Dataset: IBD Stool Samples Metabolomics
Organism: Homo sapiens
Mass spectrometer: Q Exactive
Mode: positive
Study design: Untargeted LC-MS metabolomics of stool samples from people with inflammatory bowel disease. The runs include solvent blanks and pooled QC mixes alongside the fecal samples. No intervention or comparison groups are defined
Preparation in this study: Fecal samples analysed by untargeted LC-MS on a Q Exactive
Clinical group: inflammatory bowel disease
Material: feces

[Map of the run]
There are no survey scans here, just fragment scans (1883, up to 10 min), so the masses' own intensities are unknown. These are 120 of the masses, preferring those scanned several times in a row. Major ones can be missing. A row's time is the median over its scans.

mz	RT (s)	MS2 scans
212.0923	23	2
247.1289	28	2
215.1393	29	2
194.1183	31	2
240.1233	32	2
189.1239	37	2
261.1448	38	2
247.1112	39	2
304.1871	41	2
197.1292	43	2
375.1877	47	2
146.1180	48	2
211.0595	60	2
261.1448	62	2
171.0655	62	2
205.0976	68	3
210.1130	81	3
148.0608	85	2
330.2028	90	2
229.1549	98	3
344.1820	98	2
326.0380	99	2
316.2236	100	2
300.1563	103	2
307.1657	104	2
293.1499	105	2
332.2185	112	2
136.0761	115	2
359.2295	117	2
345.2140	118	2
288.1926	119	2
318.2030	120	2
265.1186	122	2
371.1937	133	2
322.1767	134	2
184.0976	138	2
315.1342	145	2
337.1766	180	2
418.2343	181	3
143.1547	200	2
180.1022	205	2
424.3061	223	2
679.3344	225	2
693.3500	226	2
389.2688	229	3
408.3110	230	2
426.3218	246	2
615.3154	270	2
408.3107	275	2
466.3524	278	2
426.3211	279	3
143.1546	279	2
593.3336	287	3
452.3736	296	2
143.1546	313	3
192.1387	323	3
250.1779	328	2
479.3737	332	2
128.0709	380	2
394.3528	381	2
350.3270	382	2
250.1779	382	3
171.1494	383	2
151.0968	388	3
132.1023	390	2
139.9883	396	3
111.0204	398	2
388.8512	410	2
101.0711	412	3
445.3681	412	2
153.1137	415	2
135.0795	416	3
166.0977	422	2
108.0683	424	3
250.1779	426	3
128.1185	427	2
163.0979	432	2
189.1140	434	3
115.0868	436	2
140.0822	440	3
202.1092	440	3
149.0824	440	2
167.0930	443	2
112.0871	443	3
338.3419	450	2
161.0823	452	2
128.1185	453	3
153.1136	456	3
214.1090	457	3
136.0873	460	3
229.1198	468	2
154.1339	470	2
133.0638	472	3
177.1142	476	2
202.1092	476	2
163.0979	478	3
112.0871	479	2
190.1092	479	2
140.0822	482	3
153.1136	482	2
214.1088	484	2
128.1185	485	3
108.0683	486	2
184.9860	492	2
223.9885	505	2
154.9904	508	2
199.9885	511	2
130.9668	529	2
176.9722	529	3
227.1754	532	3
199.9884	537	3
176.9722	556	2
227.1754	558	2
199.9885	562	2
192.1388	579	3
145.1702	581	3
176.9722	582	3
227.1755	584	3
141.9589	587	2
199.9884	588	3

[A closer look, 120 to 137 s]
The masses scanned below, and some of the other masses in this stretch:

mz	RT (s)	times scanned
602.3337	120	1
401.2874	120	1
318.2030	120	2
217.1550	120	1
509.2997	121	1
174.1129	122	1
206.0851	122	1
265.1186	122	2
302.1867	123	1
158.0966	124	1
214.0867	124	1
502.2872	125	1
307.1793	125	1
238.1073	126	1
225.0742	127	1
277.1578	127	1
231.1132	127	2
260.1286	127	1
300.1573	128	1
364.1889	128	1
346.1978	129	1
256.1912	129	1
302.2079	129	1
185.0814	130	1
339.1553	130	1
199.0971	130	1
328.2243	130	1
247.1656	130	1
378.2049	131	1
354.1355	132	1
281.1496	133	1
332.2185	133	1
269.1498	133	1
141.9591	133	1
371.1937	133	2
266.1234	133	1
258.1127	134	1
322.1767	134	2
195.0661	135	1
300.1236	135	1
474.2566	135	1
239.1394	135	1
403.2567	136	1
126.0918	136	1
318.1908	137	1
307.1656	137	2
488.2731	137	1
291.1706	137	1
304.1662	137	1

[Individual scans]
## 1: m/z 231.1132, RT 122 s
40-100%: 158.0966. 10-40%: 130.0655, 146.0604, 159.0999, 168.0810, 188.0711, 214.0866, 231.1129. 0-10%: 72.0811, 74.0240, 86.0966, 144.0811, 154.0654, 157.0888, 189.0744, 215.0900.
Putatively Tetrahydroharman-3-carboxylic acid (C13H14N2O2, [M+H]+): CC1NC(C(=O)O)Cc2c1[nH]c1ccccc21

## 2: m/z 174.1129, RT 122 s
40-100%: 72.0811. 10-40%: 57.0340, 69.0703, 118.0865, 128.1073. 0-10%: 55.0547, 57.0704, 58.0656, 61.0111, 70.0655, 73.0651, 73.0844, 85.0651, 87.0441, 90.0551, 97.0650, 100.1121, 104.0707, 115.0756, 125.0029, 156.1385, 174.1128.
Likely formula C8H15NO3 ([M+H]+, ion C8H16NO3+). Estimated probability 0.96.
Possible structures for C8H15NO3 [M+H]+ (probability):
  3-methyl-2-(propanoylamino)butanoic acid, CCC(=O)NC(C(=O)O)C(C)C: 31%
  2-(propanoylamino)pentanoic acid, CCCC(NC(=O)CC)C(=O)O: 8%
  not listed: 61%

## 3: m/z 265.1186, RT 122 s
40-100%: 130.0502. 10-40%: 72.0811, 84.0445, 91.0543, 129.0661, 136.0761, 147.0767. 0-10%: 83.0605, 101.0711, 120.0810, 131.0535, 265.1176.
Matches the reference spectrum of Phenylacetylglutamine. Formula C13H16N2O4, ion [M+H]+, structure NC(=O)CCC(NC(=O)Cc1ccccc1)C(=O)O.

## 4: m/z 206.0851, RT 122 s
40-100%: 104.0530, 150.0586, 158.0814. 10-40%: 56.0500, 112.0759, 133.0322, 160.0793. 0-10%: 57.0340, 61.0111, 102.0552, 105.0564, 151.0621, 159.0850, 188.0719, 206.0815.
C8H15NO3S, [M+H]+, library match (level 2). SMILES CCC(=O)NC(CCSC)C(=O)O

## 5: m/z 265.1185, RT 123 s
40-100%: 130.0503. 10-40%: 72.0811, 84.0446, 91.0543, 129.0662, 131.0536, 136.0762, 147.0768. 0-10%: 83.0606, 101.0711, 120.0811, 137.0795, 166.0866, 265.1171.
C13H16N2O4, seen as [M+H]+. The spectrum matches Phenylacetylglutamine, NC(=O)CCC(NC(=O)Cc1ccccc1)C(=O)O (MSI level 2).

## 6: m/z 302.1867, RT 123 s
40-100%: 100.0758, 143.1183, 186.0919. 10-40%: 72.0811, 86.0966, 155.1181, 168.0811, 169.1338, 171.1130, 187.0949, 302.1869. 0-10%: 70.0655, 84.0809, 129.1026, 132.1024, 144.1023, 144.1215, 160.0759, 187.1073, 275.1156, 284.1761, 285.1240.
Composition C17H24N3O2+; not identified further. Estimated probability 0.99.

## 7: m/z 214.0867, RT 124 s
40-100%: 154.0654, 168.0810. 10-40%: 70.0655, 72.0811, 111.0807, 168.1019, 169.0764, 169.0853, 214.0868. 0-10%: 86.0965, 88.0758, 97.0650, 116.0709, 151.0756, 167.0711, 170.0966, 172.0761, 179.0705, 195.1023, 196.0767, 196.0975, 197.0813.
Appears at about the same time as scan 1, and together they fit one molecule, C13H14N2O2, as [M+H]+ there and [M+H-NH3]+ here. That would make the ion C13H12NO2+.

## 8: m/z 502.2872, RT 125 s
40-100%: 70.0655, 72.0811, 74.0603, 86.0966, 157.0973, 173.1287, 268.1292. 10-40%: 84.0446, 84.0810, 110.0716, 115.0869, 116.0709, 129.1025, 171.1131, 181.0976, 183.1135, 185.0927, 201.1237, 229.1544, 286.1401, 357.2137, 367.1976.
Likely formula C22H39N5O8 ([M+H]+, ion C22H40N5O8+). Estimated probability 0.95.

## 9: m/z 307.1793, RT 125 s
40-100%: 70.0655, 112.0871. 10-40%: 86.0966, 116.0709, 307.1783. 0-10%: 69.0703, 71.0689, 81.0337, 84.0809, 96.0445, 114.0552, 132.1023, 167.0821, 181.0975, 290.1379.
Fragments with one fitting formula: 116.0709 C5H10NO2+, 112.0871 C5H10N3+, 96.0445 C5H6NO+, 86.0966 C5H12N+, 70.0655 C4H8N+. No formula scored well. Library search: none.

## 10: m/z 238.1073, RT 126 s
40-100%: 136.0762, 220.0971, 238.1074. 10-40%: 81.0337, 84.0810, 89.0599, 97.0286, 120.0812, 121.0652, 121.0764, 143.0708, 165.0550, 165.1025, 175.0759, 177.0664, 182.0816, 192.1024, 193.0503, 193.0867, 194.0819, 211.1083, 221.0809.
Composition C12H16NO4+; not identified further. Estimated probability 1.00.

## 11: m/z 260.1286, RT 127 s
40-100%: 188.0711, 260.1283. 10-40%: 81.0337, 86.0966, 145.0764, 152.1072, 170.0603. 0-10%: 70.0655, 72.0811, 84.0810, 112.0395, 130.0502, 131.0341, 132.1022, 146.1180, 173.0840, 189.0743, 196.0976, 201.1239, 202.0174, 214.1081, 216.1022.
Likely formula C15H17NO3 ([M+H]+, ion C15H18NO3+). Estimated probability 0.70.

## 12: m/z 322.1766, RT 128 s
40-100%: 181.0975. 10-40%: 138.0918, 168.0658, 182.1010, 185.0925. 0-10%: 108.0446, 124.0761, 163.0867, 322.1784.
Composition C16H24N3O4+; not identified further. This ion alone may not settle the call. Estimated probability 0.92.

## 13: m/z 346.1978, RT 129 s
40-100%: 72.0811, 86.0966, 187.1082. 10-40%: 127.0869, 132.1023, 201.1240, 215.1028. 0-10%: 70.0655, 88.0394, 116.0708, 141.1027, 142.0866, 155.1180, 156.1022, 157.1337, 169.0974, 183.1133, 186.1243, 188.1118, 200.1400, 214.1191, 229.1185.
Likely formula C15H27N3O6 ([M+H]+, ion C15H28N3O6+). Estimated probability 0.96.
Possible structures for C15H27N3O6 [M+H]+ (probability):
  Val-Asp-Ile, CCC(C)C(NC(=O)C(CC(=O)O)NC(=O)C(N)C(C)C)C(=O)O: 9%
  Val-Asp-Leu, CC(C)CC(NC(=O)C(CC(=O)O)NC(=O)C(N)C(C)C)C(=O)O: 7%
  not listed: 84%

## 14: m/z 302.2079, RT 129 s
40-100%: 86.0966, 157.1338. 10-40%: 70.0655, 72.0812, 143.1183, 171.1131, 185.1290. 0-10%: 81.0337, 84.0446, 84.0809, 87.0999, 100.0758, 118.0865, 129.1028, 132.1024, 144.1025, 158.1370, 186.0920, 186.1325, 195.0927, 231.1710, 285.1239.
Likely formula C14H27N3O4 ([M+H]+, ion C14H28N3O4+). Estimated probability 0.99.

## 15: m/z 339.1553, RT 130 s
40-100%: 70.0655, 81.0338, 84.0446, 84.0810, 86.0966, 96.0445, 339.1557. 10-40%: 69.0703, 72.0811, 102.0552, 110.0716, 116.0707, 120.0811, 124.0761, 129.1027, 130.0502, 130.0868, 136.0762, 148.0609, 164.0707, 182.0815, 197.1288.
Ion formula probably C16H23N2O6+. Estimated probability 0.80.

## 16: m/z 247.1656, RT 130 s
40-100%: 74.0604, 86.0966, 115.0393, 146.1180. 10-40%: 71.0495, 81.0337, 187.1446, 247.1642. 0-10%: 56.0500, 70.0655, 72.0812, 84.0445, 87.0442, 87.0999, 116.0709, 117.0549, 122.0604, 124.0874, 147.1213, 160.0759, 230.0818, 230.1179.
Likely formula C11H22N2O4 ([M+H]+, ion C11H23N2O4+). Estimated probability 0.96.

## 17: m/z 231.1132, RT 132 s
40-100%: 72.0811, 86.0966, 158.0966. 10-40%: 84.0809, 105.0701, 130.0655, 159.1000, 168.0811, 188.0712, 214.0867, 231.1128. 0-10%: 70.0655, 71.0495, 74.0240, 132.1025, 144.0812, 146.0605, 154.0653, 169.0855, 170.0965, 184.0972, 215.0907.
Formula C13H14N2O2, ion [M+H]+. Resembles Tetrahydroharman-3-carboxylic acid (CC1NC(C(=O)O)Cc2c1[nH]c1ccccc21) but not peak for peak; possibly an isomer.

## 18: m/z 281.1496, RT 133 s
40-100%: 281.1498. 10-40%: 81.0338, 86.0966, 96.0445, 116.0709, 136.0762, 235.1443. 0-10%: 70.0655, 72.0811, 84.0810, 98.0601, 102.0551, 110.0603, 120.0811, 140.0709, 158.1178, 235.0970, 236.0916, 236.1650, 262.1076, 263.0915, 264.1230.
Likely formula C14H20N2O4 ([M+H]+, ion C14H21N2O4+). Estimated probability 0.83.
Possible structures for C14H20N2O4 [M+H]+ (probability):
  3-methyl-2-(2-pyridin-3-yloxypropanoylamino)pentanoic acid, CCC(C)C(NC(=O)C(C)Oc1cccnc1)C(=O)O: 19%
  4-methyl-2-(2-pyridin-3-yloxypropanoylamino)pentanoic acid, CC(C)CC(NC(=O)C(C)Oc1cccnc1)C(=O)O: 9%
  not listed: 72%

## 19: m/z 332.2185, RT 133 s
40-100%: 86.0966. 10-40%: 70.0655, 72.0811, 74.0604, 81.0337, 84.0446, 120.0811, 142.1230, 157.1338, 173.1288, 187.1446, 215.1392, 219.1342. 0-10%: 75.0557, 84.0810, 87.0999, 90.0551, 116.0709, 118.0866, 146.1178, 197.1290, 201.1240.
Likely formula C15H29N3O5 ([M+H]+, ion C15H30N3O5+). Estimated probability 0.94.
Possible structures for C15H29N3O5 [M+H]+ (probability):
  Ile-Thr-Val, CCC(C)C(N)C(=O)NC(C(=O)NC(C(=O)O)C(C)C)C(C)O: 13%
  not listed: 87%

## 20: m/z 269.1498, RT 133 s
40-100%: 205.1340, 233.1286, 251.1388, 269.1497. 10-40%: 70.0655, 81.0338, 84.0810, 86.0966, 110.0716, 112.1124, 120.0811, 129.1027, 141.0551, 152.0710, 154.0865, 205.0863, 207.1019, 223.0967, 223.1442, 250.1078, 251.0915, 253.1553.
Composition C13H21N2O4+; not identified further. Estimated probability 0.95.
Possible structures for C13H20N2O4 [M+H]+ (probability):
  NCCCCNC(Cc1ccc(O)c(O)c1)C(=O)O (in silico): 6%
  NCCCCC(NC(=O)CCc1ccco1)C(=O)O (in silico): 6%
  not listed: 88%

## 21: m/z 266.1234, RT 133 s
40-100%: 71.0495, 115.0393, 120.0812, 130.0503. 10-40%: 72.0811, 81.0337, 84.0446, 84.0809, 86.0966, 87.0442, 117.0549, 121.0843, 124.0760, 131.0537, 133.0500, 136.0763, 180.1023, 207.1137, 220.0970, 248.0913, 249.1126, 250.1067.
Ion formula probably C10H20NO7+. Estimated probability 0.77.

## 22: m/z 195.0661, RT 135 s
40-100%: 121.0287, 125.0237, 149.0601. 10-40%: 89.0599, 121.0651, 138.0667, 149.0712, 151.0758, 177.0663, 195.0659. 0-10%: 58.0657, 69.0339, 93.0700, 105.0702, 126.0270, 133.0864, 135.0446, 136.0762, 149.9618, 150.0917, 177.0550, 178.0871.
Reads as calcium adduct ion (CaC5H14N3ONa+). Estimated probability 0.53.

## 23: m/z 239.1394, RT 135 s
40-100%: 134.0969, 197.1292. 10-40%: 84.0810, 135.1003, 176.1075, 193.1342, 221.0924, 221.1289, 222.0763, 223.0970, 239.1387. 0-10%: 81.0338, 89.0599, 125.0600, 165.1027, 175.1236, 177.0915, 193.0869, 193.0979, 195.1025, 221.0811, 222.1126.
Likely formula C12H18N2O3 ([M+H]+, ion C12H19N2O3+). Estimated probability 0.82.
Possible structures for C12H18N2O3 [M+H]+ (probability):
  CC(=O)NC(CCCCn1cccc1)C(=O)O (in silico): 14%
  not listed: 86%

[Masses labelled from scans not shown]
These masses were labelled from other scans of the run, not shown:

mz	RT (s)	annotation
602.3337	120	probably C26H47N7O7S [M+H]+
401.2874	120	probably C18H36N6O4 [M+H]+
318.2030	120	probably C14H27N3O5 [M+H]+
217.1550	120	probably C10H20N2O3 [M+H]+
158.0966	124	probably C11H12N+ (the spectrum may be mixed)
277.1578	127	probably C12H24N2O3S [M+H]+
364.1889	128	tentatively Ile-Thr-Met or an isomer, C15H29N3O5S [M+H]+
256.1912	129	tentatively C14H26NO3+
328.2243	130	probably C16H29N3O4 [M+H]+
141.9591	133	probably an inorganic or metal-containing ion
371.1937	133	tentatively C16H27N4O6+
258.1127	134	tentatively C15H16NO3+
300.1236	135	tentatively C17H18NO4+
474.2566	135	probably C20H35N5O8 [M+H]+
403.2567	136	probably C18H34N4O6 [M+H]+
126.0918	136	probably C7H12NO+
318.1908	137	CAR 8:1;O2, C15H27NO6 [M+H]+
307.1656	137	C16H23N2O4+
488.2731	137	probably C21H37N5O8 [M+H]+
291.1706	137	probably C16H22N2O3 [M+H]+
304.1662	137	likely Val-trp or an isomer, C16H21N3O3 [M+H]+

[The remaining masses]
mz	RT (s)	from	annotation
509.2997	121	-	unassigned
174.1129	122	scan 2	probably C8H15NO3 [M+H]+
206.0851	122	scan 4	putatively CCC(=O)NC(CCSC)C(=O)O, C8H15NO3S [M+H]+
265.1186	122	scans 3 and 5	putatively Phenylacetylglutamine, C13H16N2O4 [M+H]+
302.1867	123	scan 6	C17H24N3O2+
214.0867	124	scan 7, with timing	probably [M+H-NH3]+ of the molecule that gives 231.1132 (putatively Tetrahydroharman-3-carboxylic acid)
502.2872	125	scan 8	probably C22H39N5O8 [M+H]+
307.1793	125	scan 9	unassigned
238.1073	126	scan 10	C12H16NO4+
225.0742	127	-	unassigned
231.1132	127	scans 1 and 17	putatively Tetrahydroharman-3-carboxylic acid, C13H14N2O2 [M+H]+
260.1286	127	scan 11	probably C15H17NO3 [M+H]+
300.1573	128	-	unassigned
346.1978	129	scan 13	probably C15H27N3O6 [M+H]+
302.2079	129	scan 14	probably C14H27N3O4 [M+H]+
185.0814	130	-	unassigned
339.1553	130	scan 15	tentatively C16H23N2O6+
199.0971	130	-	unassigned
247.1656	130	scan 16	probably C11H22N2O4 [M+H]+
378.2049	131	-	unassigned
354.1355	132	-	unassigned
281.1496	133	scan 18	probably C14H20N2O4 [M+H]+
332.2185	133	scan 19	probably C15H29N3O5 [M+H]+
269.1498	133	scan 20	C13H21N2O4+
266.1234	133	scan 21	tentatively C10H20NO7+
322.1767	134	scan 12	probably C16H24N3O4+
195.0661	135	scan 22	probably a calcium adduct ion
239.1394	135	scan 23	probably C12H18N2O3 [M+H]+

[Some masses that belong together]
- At 127 s, 2 masses probably come from one molecule, putatively Tetrahydroharman-3-carboxylic acid (C13H14N2O2): 231.1132 [M+H]+ and 214.0867 [M+H-NH3]+.